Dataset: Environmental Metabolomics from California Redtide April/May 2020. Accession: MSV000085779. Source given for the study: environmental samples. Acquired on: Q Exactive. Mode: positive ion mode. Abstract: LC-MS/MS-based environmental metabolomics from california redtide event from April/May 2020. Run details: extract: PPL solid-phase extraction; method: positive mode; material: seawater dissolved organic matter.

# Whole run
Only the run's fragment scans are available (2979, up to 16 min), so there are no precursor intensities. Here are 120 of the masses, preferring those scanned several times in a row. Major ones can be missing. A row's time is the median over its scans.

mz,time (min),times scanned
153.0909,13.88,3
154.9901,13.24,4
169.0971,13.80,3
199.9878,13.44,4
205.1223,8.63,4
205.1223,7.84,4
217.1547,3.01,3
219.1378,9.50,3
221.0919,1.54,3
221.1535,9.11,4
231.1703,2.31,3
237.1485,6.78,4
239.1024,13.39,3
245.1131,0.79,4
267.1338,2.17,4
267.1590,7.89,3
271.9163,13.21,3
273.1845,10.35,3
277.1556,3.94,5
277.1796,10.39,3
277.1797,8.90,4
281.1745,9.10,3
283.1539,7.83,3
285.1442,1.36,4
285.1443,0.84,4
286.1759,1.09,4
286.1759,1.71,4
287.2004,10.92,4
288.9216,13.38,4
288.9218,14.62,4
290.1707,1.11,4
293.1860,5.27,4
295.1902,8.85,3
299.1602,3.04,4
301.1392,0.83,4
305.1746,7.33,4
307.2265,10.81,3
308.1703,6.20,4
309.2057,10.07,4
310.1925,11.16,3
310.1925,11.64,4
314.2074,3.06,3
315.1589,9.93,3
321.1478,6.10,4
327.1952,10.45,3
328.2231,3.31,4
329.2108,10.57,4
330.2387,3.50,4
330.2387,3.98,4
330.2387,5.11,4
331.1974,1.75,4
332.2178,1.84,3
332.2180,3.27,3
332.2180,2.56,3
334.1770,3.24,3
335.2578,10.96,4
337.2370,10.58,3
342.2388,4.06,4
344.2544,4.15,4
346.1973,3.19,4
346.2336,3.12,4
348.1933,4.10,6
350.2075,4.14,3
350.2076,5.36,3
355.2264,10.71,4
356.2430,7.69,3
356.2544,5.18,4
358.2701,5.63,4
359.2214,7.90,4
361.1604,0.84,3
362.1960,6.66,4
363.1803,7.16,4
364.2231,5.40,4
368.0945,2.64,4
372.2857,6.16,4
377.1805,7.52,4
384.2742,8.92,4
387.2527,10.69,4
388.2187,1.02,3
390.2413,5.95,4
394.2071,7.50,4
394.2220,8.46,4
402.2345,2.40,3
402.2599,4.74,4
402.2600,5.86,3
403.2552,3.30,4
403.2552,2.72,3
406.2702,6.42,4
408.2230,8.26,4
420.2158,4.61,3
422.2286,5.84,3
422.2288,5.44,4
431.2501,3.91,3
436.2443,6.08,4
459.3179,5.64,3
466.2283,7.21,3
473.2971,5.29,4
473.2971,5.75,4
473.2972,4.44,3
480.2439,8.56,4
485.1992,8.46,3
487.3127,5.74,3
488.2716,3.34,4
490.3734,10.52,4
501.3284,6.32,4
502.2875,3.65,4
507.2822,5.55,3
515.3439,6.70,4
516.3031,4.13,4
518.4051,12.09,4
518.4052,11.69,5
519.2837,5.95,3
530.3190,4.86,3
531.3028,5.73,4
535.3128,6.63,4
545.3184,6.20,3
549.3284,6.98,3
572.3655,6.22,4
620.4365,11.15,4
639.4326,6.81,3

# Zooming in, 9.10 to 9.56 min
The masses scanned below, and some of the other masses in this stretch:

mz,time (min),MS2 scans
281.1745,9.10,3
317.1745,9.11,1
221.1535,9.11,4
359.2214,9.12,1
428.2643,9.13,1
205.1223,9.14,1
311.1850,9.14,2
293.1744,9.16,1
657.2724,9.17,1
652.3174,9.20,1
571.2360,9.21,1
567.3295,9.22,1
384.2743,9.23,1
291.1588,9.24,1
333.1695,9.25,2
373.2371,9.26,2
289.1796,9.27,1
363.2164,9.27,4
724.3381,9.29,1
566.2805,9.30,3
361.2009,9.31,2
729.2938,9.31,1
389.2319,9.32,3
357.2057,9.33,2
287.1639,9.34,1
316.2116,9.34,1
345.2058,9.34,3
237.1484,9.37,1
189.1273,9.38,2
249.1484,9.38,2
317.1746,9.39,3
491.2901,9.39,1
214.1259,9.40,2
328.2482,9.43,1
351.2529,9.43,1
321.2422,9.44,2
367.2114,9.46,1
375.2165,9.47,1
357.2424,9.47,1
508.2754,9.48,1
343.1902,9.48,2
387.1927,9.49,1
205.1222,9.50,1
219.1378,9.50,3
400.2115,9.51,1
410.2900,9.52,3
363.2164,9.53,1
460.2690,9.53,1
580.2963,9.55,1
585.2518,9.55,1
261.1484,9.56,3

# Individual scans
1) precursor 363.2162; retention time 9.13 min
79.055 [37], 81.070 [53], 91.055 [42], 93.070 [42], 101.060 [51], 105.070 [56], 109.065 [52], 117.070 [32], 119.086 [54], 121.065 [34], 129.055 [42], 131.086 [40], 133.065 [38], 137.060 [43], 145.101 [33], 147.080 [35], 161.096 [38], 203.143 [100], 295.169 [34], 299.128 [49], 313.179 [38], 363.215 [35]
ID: C21H31O5+; most likely C21H30O5 as [M+H]+. No structure assigned. Estimated probability 0.74.
Fragment ions: 79.055 = C6H7+ | 81.070 = C6H9+ | 91.055 = C7H7+ | 93.070 = C7H9+ | 101.060 = C5H9O2+ | 105.070 = C8H9+ | 109.065 = C7H9O+ | 117.070 = C9H9+ | 119.086 = C9H11+ | 121.065 = C8H9O+ | 129.055 = C6H9O3+ | 131.086 = C10H11+ | 133.065 = C9H9O+ | 137.060 = C8H9O2+ | 145.101 = C11H13+ | 147.080 = C10H11O+ | 161.096 = C11H13O+ | 203.143 = C14H19O+ | 295.169 = C20H23O2+ | 363.215 = C21H31O5+ precursor

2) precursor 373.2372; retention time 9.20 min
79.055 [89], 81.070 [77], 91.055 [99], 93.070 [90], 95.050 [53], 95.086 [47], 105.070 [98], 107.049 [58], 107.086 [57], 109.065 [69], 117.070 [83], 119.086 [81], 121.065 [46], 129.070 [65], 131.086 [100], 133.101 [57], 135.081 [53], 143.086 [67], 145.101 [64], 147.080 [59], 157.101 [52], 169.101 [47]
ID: Formula C23H32O4, ion [M+H]+. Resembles Prorenoate (CC12CCC(=O)C=C1C1CC1C1C2CCC2(C)C1CCC2(O)CCC(=O)O) but not peak for peak; possibly an isomer. Belongs to Lipids and lipid-like molecules / Steroids and steroid derivatives.
Fragment ions: 79.055 = C6H7+ | 81.070 = C6H9+ | 91.055 = C7H7+ | 93.070 = C7H9+ | 95.086 = C7H11+ | 105.070 = C8H9+ | 107.086 = C8H11+ | 109.065 = C7H9O+ | 117.070 = C9H9+ | 119.086 = C9H11+ | 121.065 = C8H9O+ | 129.070 = C10H9+ | 131.086 = C10H11+ | 133.101 = C10H13+ | 135.081 = C9H11O+ | 143.086 = C11H11+ | 145.101 = C11H13+ | 157.101 = C12H13+ | 169.101 = C13H13+

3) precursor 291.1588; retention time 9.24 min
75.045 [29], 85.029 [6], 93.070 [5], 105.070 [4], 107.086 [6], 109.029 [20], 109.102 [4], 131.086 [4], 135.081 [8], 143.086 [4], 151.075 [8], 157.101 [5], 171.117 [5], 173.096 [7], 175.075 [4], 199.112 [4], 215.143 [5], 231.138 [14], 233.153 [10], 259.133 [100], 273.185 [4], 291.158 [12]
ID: The ion is C17H23O4+. Estimated probability 0.99.
Fragment ions: 75.045 = C3H7O2+ | 85.029 = C4H5O2+ | 93.070 = C7H9+ | 105.070 = C8H9+ | 107.086 = C8H11+ | 109.029 = C6H5O2+ | 109.102 = C8H13+ | 135.081 = C9H11O+ | 143.086 = C11H11+ | 151.075 = C9H11O2+ | 157.101 = C12H13+ | 171.117 = C13H15+ | 173.096 = C12H13O+ | 175.075 = C11H11O2+ | 215.143 = C15H19O+ (C2H4O3 lost) | 231.138 = C15H19O2+ (C2H4O2 lost) | 233.153 = C15H21O2+ (C2H2O2 lost) | 259.133 = C16H19O3+ (CH4O lost) | 291.158 = C17H23O4+ precursor

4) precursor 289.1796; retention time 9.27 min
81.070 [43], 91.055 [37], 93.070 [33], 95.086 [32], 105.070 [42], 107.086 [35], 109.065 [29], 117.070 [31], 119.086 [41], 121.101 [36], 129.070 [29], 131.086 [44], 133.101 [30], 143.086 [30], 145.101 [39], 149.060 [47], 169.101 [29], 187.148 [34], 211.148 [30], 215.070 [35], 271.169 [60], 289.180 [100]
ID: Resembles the [M+H-H2O]+ spectrum of FA 18:4+1O (CCC=CCC1C(=O)C=CC1CCCCCCCC(=O)O, m/z 275.2006); the precursor differs by +O -H2. That gives C18H25O3+. The scaffold is a hypothesis.
Fragment ions: 81.070 = C6H9+ | 91.055 = C7H7+ | 93.070 = C7H9+ | 95.086 = C7H11+ | 105.070 = C8H9+ | 107.086 = C8H11+ | 109.065 = C7H9O+ | 117.070 = C9H9+ | 119.086 = C9H11+ | 121.101 = C9H13+ | 129.070 = C10H9+ | 131.086 = C10H11+ | 133.101 = C10H13+ | 143.086 = C11H11+ | 145.101 = C11H13+ | 149.060 = C9H9O2+ | 271.169 = C18H23O2+ (H2O lost) | 289.180 = C18H25O3+ precursor

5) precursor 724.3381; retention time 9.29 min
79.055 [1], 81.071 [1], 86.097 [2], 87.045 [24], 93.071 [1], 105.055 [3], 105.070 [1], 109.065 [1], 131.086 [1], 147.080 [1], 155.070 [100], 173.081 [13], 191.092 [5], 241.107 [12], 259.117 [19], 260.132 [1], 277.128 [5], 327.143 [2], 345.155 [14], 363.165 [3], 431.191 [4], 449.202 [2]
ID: C32H54NO17+; most likely C32H50O17 as [M+NH4]+. No structure assigned. Estimated probability 1.00. Likely class: Carboxylic acids and derivatives.
Candidates for C32H50O17 [M+NH4]+, with the chance of each: CC(O)CC(=O)OC(C)CC(=O)OC(C)CC(=O)OC(C)CC(=O)OC(C)CC(=O)OC(C)CC(=O)OC(C)CC(=O)OC(C)CC(=O)O (in silico), p=0.24 | something else, p=0.76
Fragment ions: 87.045 = C4H7O2+ | 155.070 = C8H11O3+ | 173.081 = C8H13O4+ | 191.092 = C8H15O5+ | 241.107 = C12H17O5+ | 259.117 = C12H19O6+ | 277.128 = C12H21O7+ | 345.155 = C16H25O8+

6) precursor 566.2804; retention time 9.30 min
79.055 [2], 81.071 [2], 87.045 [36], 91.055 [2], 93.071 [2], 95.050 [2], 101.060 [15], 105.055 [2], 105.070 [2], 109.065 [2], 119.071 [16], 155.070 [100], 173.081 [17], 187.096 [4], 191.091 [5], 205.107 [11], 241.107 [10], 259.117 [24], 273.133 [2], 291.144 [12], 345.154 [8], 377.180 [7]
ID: C25H44NO13+; most likely C25H40O13 as [M+NH4]+. No structure assigned. Estimated probability 0.98. Likely class: Carboxylic acids and derivatives.
Candidates for C25H40O13 [M+NH4]+, with the chance of each: COC(=O)CC(C)OC(=O)CC(C)OC(=O)CC(C)OC(=O)CC(C)OC(=O)CC(C)OC(=O)CC(C)O (in silico), p=0.16 | something else, p=0.84
Fragment ions: 87.045 = C4H7O2+ | 101.060 = C5H9O2+ | 119.071 = C5H11O3+ | 155.070 = C8H11O3+ | 173.081 = C8H13O4+ | 187.096 = C9H15O4+ | 191.091 = C8H15O5+ | 205.107 = C9H17O5+ | 241.107 = C12H17O5+ | 259.117 = C12H19O6+ | 291.144 = C13H23O7+ | 345.154 = C16H25O8+ | 377.180 = C17H29O9+

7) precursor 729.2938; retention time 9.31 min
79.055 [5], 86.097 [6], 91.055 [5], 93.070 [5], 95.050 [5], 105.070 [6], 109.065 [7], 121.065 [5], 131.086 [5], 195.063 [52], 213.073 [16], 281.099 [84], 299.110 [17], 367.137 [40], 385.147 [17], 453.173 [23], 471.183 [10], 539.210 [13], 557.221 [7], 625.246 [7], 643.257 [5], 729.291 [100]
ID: Comes out with scan 5, and the two masses fit one molecule, C32H50O17, as [M+NH4]+ there and [M+Na]+ here. That would make the ion C32H50NaO17+.
Candidates for C32H50O17 [M+Na]+, with the chance of each: CC(O)CC(=O)OC(C)CC(=O)OC(C)CC(=O)OC(C)CC(=O)OC(C)CC(=O)OC(C)CC(=O)OC(C)CC(=O)OC(C)CC(=O)O (in silico), p=0.21 | CCC(O)C(=O)OC(CC)C(=O)OC(CC)C(=O)OC(CC)C(=O)OC(CC)C(=O)OC(CC)C(=O)OC(CC)C(=O)OC(CC)C(=O)O, p=0.07 | something else, p=0.72
Fragment ions: 79.055 = C6H7+ | 91.055 = C7H7+ | 93.070 = C7H9+ | 95.050 = C6H7O+ | 105.070 = C8H9+ | 109.065 = C7H9O+ | 121.065 = C8H9O+ | 131.086 = C10H11+ | 195.063 = C8H12NaO4+ | 213.073 = C8H14NaO5+ | 281.099 = C12H18NaO6+ | 299.110 = C12H20NaO7+ | 367.137 = C16H24NaO8+ | 385.147 = C16H26NaO9+ | 453.173 = C20H30NaO10+ | 471.183 = C20H32NaO11+ | 539.210 = C24H36NaO12+ | 557.221 = C24H38NaO13+ | 625.246 = C28H42NaO14+ | 643.257 = C28H44NaO15+ (C4H6O2 lost) | 729.291 = C32H50NaO17+ precursor

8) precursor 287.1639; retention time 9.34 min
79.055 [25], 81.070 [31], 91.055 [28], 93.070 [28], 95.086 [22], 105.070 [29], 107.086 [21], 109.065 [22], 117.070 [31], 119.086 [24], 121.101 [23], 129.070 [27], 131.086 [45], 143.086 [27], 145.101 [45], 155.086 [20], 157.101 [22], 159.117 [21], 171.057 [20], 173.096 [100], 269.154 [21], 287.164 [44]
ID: The ion is C18H23O3+. Estimated probability 1.00.
Fragment ions: 79.055 = C6H7+ | 81.070 = C6H9+ | 91.055 = C7H7+ | 93.070 = C7H9+ | 95.086 = C7H11+ | 105.070 = C8H9+ | 107.086 = C8H11+ | 109.065 = C7H9O+ | 117.070 = C9H9+ | 119.086 = C9H11+ | 121.101 = C9H13+ | 129.070 = C10H9+ | 131.086 = C10H11+ | 143.086 = C11H11+ | 145.101 = C11H13+ | 155.086 = C12H11+ | 157.101 = C12H13+ | 159.117 = C12H15+ | 173.096 = C12H13O+ | 269.154 = C18H21O2+ (H2O lost) | 287.164 = C18H23O3+ precursor

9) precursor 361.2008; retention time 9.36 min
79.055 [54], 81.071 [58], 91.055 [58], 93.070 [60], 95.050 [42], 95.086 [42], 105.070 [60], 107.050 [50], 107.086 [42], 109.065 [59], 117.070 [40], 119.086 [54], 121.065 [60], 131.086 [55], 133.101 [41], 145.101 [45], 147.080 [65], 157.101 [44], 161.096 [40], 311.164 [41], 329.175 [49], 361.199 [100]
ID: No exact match. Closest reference: NX2 toxin, CC(=O)OC1CC2(C)C3(CO3)C1OC1C=C(C)CC(O)C12CO ([M+H-H2O]+ 307.1540), shifted by +54.0470 (+C4H6). Ion formula C21H29O5+. The link is tentative.
Fragment ions: 79.055 = C6H7+ | 81.071 = C6H9+ | 91.055 = C7H7+ | 93.070 = C7H9+ | 95.050 = C6H7O+ | 95.086 = C7H11+ | 105.070 = C8H9+ | 107.050 = C7H7O+ | 107.086 = C8H11+ | 109.065 = C7H9O+ | 117.070 = C9H9+ | 119.086 = C9H11+ | 121.065 = C8H9O+ | 131.086 = C10H11+ | 133.101 = C10H13+ | 145.101 = C11H13+ | 147.080 = C10H11O+ | 157.101 = C12H13+ | 161.096 = C11H13O+ | 361.199 = C21H29O5+ precursor

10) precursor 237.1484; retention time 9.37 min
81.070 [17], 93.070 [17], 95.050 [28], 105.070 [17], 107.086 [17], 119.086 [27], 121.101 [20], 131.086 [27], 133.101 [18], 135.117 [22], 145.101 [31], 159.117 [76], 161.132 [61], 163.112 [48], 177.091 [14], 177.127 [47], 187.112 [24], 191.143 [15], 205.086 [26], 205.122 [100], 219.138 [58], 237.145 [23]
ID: C14H21O3+; most likely C14H20O3 as [M+H]+. No structure assigned. Estimated probability 0.87.
Fragment ions: 81.070 = C6H9+ | 93.070 = C7H9+ | 95.050 = C6H7O+ | 105.070 = C8H9+ | 107.086 = C8H11+ | 119.086 = C9H11+ | 121.101 = C9H13+ | 131.086 = C10H11+ | 133.101 = C10H13+ | 135.117 = C10H15+ | 145.101 = C11H13+ (C3H8O3 lost) | 159.117 = C12H15+ (C2H6O3 lost) | 161.132 = C12H17+ (C2H4O3 lost) | 163.112 = C11H15O+ (C3H6O2 lost) | 177.091 = C11H13O2+ (C3H8O lost) | 177.127 = C12H17O+ (C2H4O2 lost) | 187.112 = C13H15O+ | 191.143 = C13H19O+ (CH2O2 lost) | 205.122 = C13H17O2+ (CH4O lost) | 219.138 = C14H19O2+ (H2O lost)

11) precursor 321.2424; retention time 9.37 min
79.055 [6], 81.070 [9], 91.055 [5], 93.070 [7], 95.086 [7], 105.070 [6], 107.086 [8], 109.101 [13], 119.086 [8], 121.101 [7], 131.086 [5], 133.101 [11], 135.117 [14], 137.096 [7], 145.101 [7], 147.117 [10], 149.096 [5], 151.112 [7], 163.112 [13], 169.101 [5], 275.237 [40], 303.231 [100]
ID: C20H33O3+; most likely C20H32O3 as [M+H]+. No structure assigned. Estimated probability 0.87.
Candidates for C20H32O3 [M+H]+, with the chance of each: 12,15-Epoxy-13,14-dimethyloctadeca-12,14,16-trienoic acid, CC=Cc1oc(CCCCCCCCCCC(=O)O)c(C)c1C, p=0.41 | 6-Oxocativic acid, CC1=CC(=O)C2C(C)(C)CCCC2(C)C1CCC(C)CC(=O)O, p=0.06 | something else, p=0.53
Fragment ions: 79.055 = C6H7+ | 81.070 = C6H9+ | 91.055 = C7H7+ | 93.070 = C7H9+ | 95.086 = C7H11+ | 105.070 = C8H9+ | 107.086 = C8H11+ | 109.101 = C8H13+ | 119.086 = C9H11+ | 121.101 = C9H13+ | 131.086 = C10H11+ | 133.101 = C10H13+ | 135.117 = C10H15+ | 137.096 = C9H13O+ | 145.101 = C11H13+ | 147.117 = C11H15+ | 149.096 = C10H13O+ | 151.112 = C10H15O+ | 163.112 = C11H15O+ | 169.101 = C13H13+ | 275.237 = C19H31O+ (CH2O2 lost) | 303.231 = C20H31O2+ (H2O lost)

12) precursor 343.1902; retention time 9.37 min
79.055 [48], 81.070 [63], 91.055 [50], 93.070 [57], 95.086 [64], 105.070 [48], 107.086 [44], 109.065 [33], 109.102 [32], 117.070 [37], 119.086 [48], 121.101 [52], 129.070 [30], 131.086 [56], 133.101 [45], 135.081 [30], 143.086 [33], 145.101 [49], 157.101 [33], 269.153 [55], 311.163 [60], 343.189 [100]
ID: The ion is C21H27O4+. Estimated probability 1.00.
Fragment ions: 79.055 = C6H7+ | 81.070 = C6H9+ | 91.055 = C7H7+ | 93.070 = C7H9+ | 95.086 = C7H11+ | 105.070 = C8H9+ | 107.086 = C8H11+ | 109.065 = C7H9O+ | 109.102 = C8H13+ | 117.070 = C9H9+ | 119.086 = C9H11+ | 121.101 = C9H13+ | 129.070 = C10H9+ | 131.086 = C10H11+ | 133.101 = C10H13+ | 135.081 = C9H11O+ | 143.086 = C11H11+ | 145.101 = C11H13+ | 157.101 = C12H13+ | 269.153 = C18H21O2+ (C3H6O2 lost) | 343.189 = C21H27O4+ precursor

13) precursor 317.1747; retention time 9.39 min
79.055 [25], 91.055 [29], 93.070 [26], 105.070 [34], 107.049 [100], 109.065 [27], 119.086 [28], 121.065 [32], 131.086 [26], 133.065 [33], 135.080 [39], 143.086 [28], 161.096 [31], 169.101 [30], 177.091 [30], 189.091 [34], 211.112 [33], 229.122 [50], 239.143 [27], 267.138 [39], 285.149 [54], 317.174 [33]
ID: The ion is C19H25O4+. Estimated probability 1.00.
Fragment ions: 79.055 = C6H7+ | 91.055 = C7H7+ | 93.070 = C7H9+ | 105.070 = C8H9+ | 107.049 = C7H7O+ | 109.065 = C7H9O+ | 119.086 = C9H11+ | 121.065 = C8H9O+ | 131.086 = C10H11+ | 133.065 = C9H9O+ | 135.080 = C9H11O+ | 143.086 = C11H11+ | 161.096 = C11H13O+ | 169.101 = C13H13+ | 177.091 = C11H13O2+ | 189.091 = C12H13O2+ | 211.112 = C15H15O+ | 229.122 = C15H17O2+ (C4H8O2 lost) | 239.143 = C17H19O+ (C2H6O3 lost) | 267.138 = C18H19O2+ | 285.149 = C18H21O3+ (CH4O lost) | 317.174 = C19H25O4+ precursor

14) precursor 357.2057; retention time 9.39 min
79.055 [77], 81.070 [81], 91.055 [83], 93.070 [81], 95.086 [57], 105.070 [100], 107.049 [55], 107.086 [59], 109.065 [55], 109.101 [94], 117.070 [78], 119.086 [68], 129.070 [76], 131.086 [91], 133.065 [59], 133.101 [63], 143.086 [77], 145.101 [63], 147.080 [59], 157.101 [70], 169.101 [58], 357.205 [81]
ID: The ion is C22H29O4+. Estimated probability 1.00.
Fragment ions: 79.055 = C6H7+ | 81.070 = C6H9+ | 91.055 = C7H7+ | 93.070 = C7H9+ | 95.086 = C7H11+ | 105.070 = C8H9+ | 107.049 = C7H7O+ | 107.086 = C8H11+ | 109.065 = C7H9O+ | 109.101 = C8H13+ | 117.070 = C9H9+ | 119.086 = C9H11+ | 129.070 = C10H9+ | 131.086 = C10H11+ | 133.065 = C9H9O+ | 133.101 = C10H13+ | 143.086 = C11H11+ | 145.101 = C11H13+ | 147.080 = C10H11O+ | 157.101 = C12H13+ | 169.101 = C13H13+ | 357.205 = C22H29O4+ precursor

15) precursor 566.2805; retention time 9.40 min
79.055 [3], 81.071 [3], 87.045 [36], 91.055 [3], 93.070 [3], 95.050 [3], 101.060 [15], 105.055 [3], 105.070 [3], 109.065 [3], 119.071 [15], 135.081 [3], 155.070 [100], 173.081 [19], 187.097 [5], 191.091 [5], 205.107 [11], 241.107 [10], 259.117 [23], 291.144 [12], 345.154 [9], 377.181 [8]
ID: C25H44NO13+; most likely C25H40O13 as [M+NH4]+. No structure assigned. Estimated probability 0.98. Likely class: Carboxylic acids and derivatives.
Candidates for C25H40O13 [M+NH4]+, with the chance of each: COC(=O)CC(C)OC(=O)CC(C)OC(=O)CC(C)OC(=O)CC(C)OC(=O)CC(C)OC(=O)CC(C)O (in silico), p=0.16 | something else, p=0.84
Fragment ions: 87.045 = C4H7O2+ | 101.060 = C5H9O2+ | 119.071 = C5H11O3+ | 155.070 = C8H11O3+ | 173.081 = C8H13O4+ | 187.097 = C9H15O4+ | 191.091 = C8H15O5+ | 205.107 = C9H17O5+ | 241.107 = C12H17O5+ | 259.117 = C12H19O6+ | 291.144 = C13H23O7+ | 345.154 = C16H25O8+ | 377.181 = C17H29O9+

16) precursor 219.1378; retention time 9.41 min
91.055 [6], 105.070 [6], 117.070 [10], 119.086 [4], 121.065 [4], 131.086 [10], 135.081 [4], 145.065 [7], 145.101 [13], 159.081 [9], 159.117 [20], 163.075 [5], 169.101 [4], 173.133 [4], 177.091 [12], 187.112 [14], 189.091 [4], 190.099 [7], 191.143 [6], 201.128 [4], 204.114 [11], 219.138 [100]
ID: The ion is C14H19O2+. Estimated probability 1.00.
Fragment ions: 91.055 = C7H7+ | 105.070 = C8H9+ | 117.070 = C9H9+ | 119.086 = C9H11+ | 121.065 = C8H9O+ (C6H10O lost) | 131.086 = C10H11+ (C4H8O2 lost) | 135.081 = C9H11O+ (C5H8O lost) | 145.065 = C10H9O+ (C4H10O lost) | 145.101 = C11H13+ (C3H6O2 lost) | 159.081 = C11H11O+ (C3H8O lost) | 159.117 = C12H15+ (C2H4O2 lost) | 163.075 = C10H11O2+ (C4H8 lost) | 169.101 = C13H13+ | 173.133 = C13H17+ (CH2O2 lost) | 177.091 = C11H13O2+ (C3H6 lost) | 187.112 = C13H15O+ (CH4O lost) | 189.091 = C12H13O2+ (C2H6 lost) | 190.099 = C12H14O2+• | 191.143 = C13H19O+ (CO lost) | 201.128 = C14H17O+ (H2O lost) | 204.114 = C13H16O2+• | 219.138 = C14H19O2+ precursor

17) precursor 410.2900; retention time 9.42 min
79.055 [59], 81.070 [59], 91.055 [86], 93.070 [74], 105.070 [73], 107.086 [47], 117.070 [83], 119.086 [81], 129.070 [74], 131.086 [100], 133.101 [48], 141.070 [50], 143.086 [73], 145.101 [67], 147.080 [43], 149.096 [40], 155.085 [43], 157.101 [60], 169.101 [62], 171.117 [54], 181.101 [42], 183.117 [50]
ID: The ion is C23H40NO5+. Estimated probability 1.00.
Fragment ions: 79.055 = C6H7+ | 81.070 = C6H9+ | 91.055 = C7H7+ | 93.070 = C7H9+ | 105.070 = C8H9+ | 107.086 = C8H11+ | 117.070 = C9H9+ | 119.086 = C9H11+ | 129.070 = C10H9+ | 131.086 = C10H11+ | 133.101 = C10H13+ | 141.070 = C11H9+ | 143.086 = C11H11+ | 145.101 = C11H13+ | 147.080 = C10H11O+ | 149.096 = C10H13O+ | 155.085 = C12H11+ | 157.101 = C12H13+ | 169.101 = C13H13+ | 171.117 = C13H15+ | 181.101 = C14H13+ | 183.117 = C14H15+

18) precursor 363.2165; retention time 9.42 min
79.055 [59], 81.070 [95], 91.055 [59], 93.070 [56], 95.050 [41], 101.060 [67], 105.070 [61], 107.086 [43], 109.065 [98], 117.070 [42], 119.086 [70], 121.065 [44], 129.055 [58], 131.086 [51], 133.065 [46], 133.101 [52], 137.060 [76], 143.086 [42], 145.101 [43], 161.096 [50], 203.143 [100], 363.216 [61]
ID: C21H31O5+; most likely C21H30O5 as [M+H]+. No structure assigned. Estimated probability 0.75.
Fragment ions: 79.055 = C6H7+ | 81.070 = C6H9+ | 91.055 = C7H7+ | 93.070 = C7H9+ | 95.050 = C6H7O+ | 101.060 = C5H9O2+ | 105.070 = C8H9+ | 107.086 = C8H11+ | 109.065 = C7H9O+ | 117.070 = C9H9+ | 119.086 = C9H11+ | 121.065 = C8H9O+ | 129.055 = C6H9O3+ | 131.086 = C10H11+ | 133.065 = C9H9O+ | 133.101 = C10H13+ | 137.060 = C8H9O2+ | 143.086 = C11H11+ | 145.101 = C11H13+ | 161.096 = C11H13O+ | 203.143 = C14H19O+ | 363.216 = C21H31O5+ precursor

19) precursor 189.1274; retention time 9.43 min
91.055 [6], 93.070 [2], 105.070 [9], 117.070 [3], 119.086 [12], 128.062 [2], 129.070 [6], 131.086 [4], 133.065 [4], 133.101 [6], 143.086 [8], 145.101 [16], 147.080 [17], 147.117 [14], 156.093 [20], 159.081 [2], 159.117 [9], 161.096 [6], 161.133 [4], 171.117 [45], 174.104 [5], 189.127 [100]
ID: The ion is C13H17O+. Estimated probability 1.00.
Fragment ions: 91.055 = C7H7+ (C6H10O lost) | 93.070 = C7H9+ (C6H8O lost) | 105.070 = C8H9+ (C5H8O lost) | 117.070 = C9H9+ (C4H8O lost) | 119.086 = C9H11+ (C4H6O lost) | 129.070 = C10H9+ (C3H8O lost) | 131.086 = C10H11+ (C3H6O lost) | 133.065 = C9H9O+ (C4H8 lost) | 133.101 = C10H13+ (C3H4O lost) | 143.086 = C11H11+ (C2H6O lost) | 145.101 = C11H13+ (C2H4O lost) | 147.080 = C10H11O+ (C3H6 lost) | 147.117 = C11H15+ (C2H2O lost) | 156.093 = C12H12+• | 159.081 = C11H11O+ (C2H6 lost) | 159.117 = C12H15+ (CH2O lost) | 161.096 = C11H13O+ (C2H4 lost) | 161.133 = C12H17+ (CO lost) | 171.117 = C13H15+ (H2O lost) | 174.104 = C12H14O+• | 189.127 = C13H17O+ precursor

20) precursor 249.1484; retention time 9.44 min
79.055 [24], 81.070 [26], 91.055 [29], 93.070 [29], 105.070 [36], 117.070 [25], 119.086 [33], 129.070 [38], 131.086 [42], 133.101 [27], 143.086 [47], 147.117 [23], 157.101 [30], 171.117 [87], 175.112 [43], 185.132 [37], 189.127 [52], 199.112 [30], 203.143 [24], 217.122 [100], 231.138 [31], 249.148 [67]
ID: The ion is C15H21O3+. Estimated probability 1.00.
Fragment ions: 79.055 = C6H7+ | 81.070 = C6H9+ | 91.055 = C7H7+ | 93.070 = C7H9+ | 105.070 = C8H9+ | 117.070 = C9H9+ | 119.086 = C9H11+ | 129.070 = C10H9+ | 131.086 = C10H11+ | 133.101 = C10H13+ | 143.086 = C11H11+ | 147.117 = C11H15+ | 157.101 = C12H13+ (C3H8O3 lost) | 171.117 = C13H15+ (C2H6O3 lost) | 175.112 = C12H15O+ (C3H6O2 lost) | 185.132 = C14H17+ (CH2O2 + H2O lost) | 189.127 = C13H17O+ (C2H4O2 lost) | 199.112 = C14H15O+ | 203.143 = C14H19O+ (CH2O2 lost) | 217.122 = C14H17O2+ (CH4O lost) | 231.138 = C15H19O2+ (H2O lost) | 249.148 = C15H21O3+ precursor

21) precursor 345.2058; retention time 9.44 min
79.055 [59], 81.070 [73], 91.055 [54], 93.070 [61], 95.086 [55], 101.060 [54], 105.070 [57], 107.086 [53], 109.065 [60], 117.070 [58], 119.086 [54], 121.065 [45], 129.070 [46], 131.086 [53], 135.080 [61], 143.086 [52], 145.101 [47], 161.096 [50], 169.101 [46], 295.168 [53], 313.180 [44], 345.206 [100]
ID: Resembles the [M+H]+ spectrum of Plomestane (C#CCC12CCC(=O)C=C1CCC1C3CCC(=O)C3(C)CCC12, m/z 311.2006); the precursor differs by +H2O2. So [M+H]+ of C21H28O4. The formula is firmer than the structure.
Fragment ions: 79.055 = C6H7+ | 81.070 = C6H9+ | 91.055 = C7H7+ | 93.070 = C7H9+ | 95.086 = C7H11+ | 101.060 = C5H9O2+ | 105.070 = C8H9+ | 107.086 = C8H11+ | 109.065 = C7H9O+ | 117.070 = C9H9+ | 119.086 = C9H11+ | 121.065 = C8H9O+ | 129.070 = C10H9+ | 131.086 = C10H11+ | 143.086 = C11H11+ | 145.101 = C11H13+ | 161.096 = C11H13O+ | 169.101 = C13H13+ | 345.206 = C21H29O4+ precursor

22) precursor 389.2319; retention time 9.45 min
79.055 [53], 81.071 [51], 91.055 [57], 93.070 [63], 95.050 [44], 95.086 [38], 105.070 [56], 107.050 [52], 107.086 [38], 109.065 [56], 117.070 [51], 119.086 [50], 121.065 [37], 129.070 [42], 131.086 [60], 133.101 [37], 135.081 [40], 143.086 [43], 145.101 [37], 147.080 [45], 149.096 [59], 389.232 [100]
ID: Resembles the [M+H]+ spectrum of Canrenoic acid (CC12CCC(=O)C=C1C=CC1C2CCC2(C)C1CCC2(O)CCC(=O)O, m/z 359.2217); the precursor differs by +CH2O. Likely C23H32O5, observed as [M+H]+. The link is tentative.
Fragment ions: 79.055 = C6H7+ | 81.071 = C6H9+ | 91.055 = C7H7+ | 93.070 = C7H9+ | 95.050 = C6H7O+ | 95.086 = C7H11+ | 105.070 = C8H9+ | 107.050 = C7H7O+ | 107.086 = C8H11+ | 109.065 = C7H9O+ | 117.070 = C9H9+ | 119.086 = C9H11+ | 121.065 = C8H9O+ | 129.070 = C10H9+ | 131.086 = C10H11+ | 133.101 = C10H13+ | 135.081 = C9H11O+ | 143.086 = C11H11+ | 145.101 = C11H13+ | 147.080 = C10H11O+ | 149.096 = C10H13O+ | 389.232 = C23H33O5+ precursor

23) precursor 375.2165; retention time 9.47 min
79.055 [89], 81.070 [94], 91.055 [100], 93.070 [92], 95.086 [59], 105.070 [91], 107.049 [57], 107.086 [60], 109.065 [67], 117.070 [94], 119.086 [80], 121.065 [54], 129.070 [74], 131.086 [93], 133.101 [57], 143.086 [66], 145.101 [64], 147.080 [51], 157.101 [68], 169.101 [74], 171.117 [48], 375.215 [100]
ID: The ion is C22H31O5+. Estimated probability 1.00.
Fragment ions: 79.055 = C6H7+ | 81.070 = C6H9+ | 91.055 = C7H7+ | 93.070 = C7H9+ | 95.086 = C7H11+ | 105.070 = C8H9+ | 107.049 = C7H7O+ | 107.086 = C8H11+ | 109.065 = C7H9O+ | 117.070 = C9H9+ | 119.086 = C9H11+ | 121.065 = C8H9O+ | 129.070 = C10H9+ | 131.086 = C10H11+ | 133.101 = C10H13+ | 143.086 = C11H11+ | 145.101 = C11H13+ | 147.080 = C10H11O+ | 157.101 = C12H13+ | 169.101 = C13H13+ | 171.117 = C13H15+ | 375.215 = C22H31O5+ precursor

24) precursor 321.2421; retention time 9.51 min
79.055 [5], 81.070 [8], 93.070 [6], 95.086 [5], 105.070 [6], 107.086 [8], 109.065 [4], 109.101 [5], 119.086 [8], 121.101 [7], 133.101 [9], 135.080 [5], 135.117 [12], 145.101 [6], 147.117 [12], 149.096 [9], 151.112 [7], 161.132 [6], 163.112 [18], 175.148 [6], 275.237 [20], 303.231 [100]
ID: C20H33O3+; most likely C20H32O3 as [M+H]+. No structure assigned. Estimated probability 0.89.
Candidates for C20H32O3 [M+H]+, with the chance of each: 12,15-Epoxy-13,14-dimethyloctadeca-12,14,16-trienoic acid, CC=Cc1oc(CCCCCCCCCCC(=O)O)c(C)c1C, p=0.41 | 6-Oxocativic acid, CC1=CC(=O)C2C(C)(C)CCCC2(C)C1CCC(C)CC(=O)O, p=0.06 | something else, p=0.53
Fragment ions: 79.055 = C6H7+ | 81.070 = C6H9+ | 93.070 = C7H9+ | 95.086 = C7H11+ | 105.070 = C8H9+ | 107.086 = C8H11+ | 109.065 = C7H9O+ | 109.101 = C8H13+ | 119.086 = C9H11+ | 121.101 = C9H13+ | 133.101 = C10H13+ | 135.080 = C9H11O+ | 135.117 = C10H15+ | 145.101 = C11H13+ | 147.117 = C11H15+ | 149.096 = C10H13O+ | 151.112 = C10H15O+ | 161.132 = C12H17+ | 163.112 = C11H15O+ | 175.148 = C13H19+ | 275.237 = C19H31O+ (CH2O2 lost) | 303.231 = C20H31O2+ (H2O lost)

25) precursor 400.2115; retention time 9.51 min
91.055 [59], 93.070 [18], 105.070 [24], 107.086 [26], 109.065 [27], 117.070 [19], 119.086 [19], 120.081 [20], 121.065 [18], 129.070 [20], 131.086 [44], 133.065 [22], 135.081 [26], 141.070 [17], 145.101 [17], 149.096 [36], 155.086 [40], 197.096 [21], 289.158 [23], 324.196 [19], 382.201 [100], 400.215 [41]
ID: The ion is C23H30NO5+. Estimated probability 0.99.
Fragment ions: 91.055 = C7H7+ | 93.070 = C7H9+ | 105.070 = C8H9+ | 107.086 = C8H11+ | 109.065 = C7H9O+ | 117.070 = C9H9+ | 119.086 = C9H11+ | 120.081 = C8H10N+ | 121.065 = C8H9O+ | 129.070 = C10H9+ | 131.086 = C10H11+ | 133.065 = C9H9O+ | 135.081 = C9H11O+ | 141.070 = C11H9+ | 145.101 = C11H13+ | 149.096 = C10H13O+ | 155.086 = C12H11+ | 197.096 = C14H13O+ | 289.158 = C21H21O+ | 324.196 = C21H26NO2+ (C2H4O3 lost) | 382.201 = C23H28NO4+ (H2O lost) | 400.215 = C23H30NO5+ precursor

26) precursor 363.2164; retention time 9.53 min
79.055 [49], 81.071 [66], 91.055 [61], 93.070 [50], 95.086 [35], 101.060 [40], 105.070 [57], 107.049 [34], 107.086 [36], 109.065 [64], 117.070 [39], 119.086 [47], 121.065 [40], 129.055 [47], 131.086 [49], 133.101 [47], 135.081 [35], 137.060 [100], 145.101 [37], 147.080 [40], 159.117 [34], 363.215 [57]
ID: C21H31O5+; most likely C21H30O5 as [M+H]+. No structure assigned. Estimated probability 0.75.
Fragment ions: 79.055 = C6H7+ | 81.071 = C6H9+ | 91.055 = C7H7+ | 93.070 = C7H9+ | 95.086 = C7H11+ | 101.060 = C5H9O2+ | 105.070 = C8H9+ | 107.049 = C7H7O+ | 107.086 = C8H11+ | 109.065 = C7H9O+ | 117.070 = C9H9+ | 119.086 = C9H11+ | 121.065 = C8H9O+ | 129.055 = C6H9O3+ | 131.086 = C10H11+ | 133.101 = C10H13+ | 135.081 = C9H11O+ | 137.060 = C8H9O2+ | 145.101 = C11H13+ | 147.080 = C10H11O+ | 159.117 = C12H15+ | 363.215 = C21H31O5+ precursor

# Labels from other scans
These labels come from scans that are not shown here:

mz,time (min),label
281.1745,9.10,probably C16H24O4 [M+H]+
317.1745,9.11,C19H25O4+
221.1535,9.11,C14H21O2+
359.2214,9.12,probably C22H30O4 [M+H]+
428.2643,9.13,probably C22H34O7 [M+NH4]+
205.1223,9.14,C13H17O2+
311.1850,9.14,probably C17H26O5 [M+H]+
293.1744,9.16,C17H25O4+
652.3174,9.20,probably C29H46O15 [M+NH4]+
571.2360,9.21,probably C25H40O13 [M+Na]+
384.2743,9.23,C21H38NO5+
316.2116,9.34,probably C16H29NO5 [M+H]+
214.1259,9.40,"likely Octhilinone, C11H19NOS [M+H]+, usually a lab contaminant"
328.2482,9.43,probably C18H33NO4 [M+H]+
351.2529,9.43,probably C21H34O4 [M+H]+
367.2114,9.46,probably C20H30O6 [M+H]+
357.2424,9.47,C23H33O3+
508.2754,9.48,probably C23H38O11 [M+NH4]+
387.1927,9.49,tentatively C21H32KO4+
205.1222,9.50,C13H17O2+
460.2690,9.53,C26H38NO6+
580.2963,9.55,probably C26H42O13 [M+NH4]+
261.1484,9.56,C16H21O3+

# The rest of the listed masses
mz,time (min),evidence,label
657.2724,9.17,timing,probably [M+Na]+ of the molecule that gives 652.3174 (C29H46O15)
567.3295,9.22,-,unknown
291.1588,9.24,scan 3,C17H23O4+
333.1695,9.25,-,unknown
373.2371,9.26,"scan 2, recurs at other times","tentatively Prorenoate or an isomer, C23H32O4 [M+H]+ (perhaps background, or a peak's tail)"
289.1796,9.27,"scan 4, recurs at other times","C18H25O3+ (perhaps background, or a peak's tail)"
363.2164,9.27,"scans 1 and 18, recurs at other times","probably C21H30O5 [M+H]+ (perhaps background, or a peak's tail)"
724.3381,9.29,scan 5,probably C32H50O17 [M+NH4]+
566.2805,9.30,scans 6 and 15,probably C25H40O13 [M+NH4]+
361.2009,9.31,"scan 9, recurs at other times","C21H29O5+ (perhaps background, or a peak's tail)"
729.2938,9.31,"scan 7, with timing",probably [M+Na]+ of the molecule that gives 724.3381 (C32H50O17)
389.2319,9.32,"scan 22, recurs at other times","probably C23H32O5 [M+H]+ (perhaps background, or a peak's tail)"
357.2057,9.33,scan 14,C22H29O4+
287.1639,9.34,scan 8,C18H23O3+
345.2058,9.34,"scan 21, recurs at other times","probably C21H28O4 [M+H]+ (perhaps background, or a peak's tail)"
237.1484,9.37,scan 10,probably C14H20O3 [M+H]+
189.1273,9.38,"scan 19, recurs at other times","C13H17O+ (perhaps background, or a peak's tail)"
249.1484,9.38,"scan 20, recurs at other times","C15H21O3+ (perhaps background, or a peak's tail)"
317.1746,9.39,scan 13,C19H25O4+
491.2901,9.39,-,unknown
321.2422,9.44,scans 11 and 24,probably C20H32O3 [M+H]+
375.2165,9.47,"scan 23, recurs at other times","C22H31O5+ (perhaps background, or a peak's tail)"
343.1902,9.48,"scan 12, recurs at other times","C21H27O4+ (perhaps background, or a peak's tail)"
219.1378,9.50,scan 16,C14H19O2+
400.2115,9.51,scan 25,C23H30NO5+
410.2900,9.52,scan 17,C23H40NO5+
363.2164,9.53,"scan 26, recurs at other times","probably C21H30O5 [M+H]+ (perhaps background, or a peak's tail)"
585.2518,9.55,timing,probably [M+Na]+ of the molecule that gives 580.2963 (C26H42O13)

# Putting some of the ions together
- At 9.20 min, 2 masses probably come from one molecule, C29H46O15: 652.3174 [M+NH4]+ and 657.2724 [M+Na]+.
- At 9.29 min, 2 masses probably come from one molecule, C32H50O17: 724.3381 [M+NH4]+ and 729.2938 [M+Na]+.
- At 9.55 min, 2 masses probably come from one molecule, C26H42O13: 580.2963 [M+NH4]+ and 585.2518 [M+Na]+.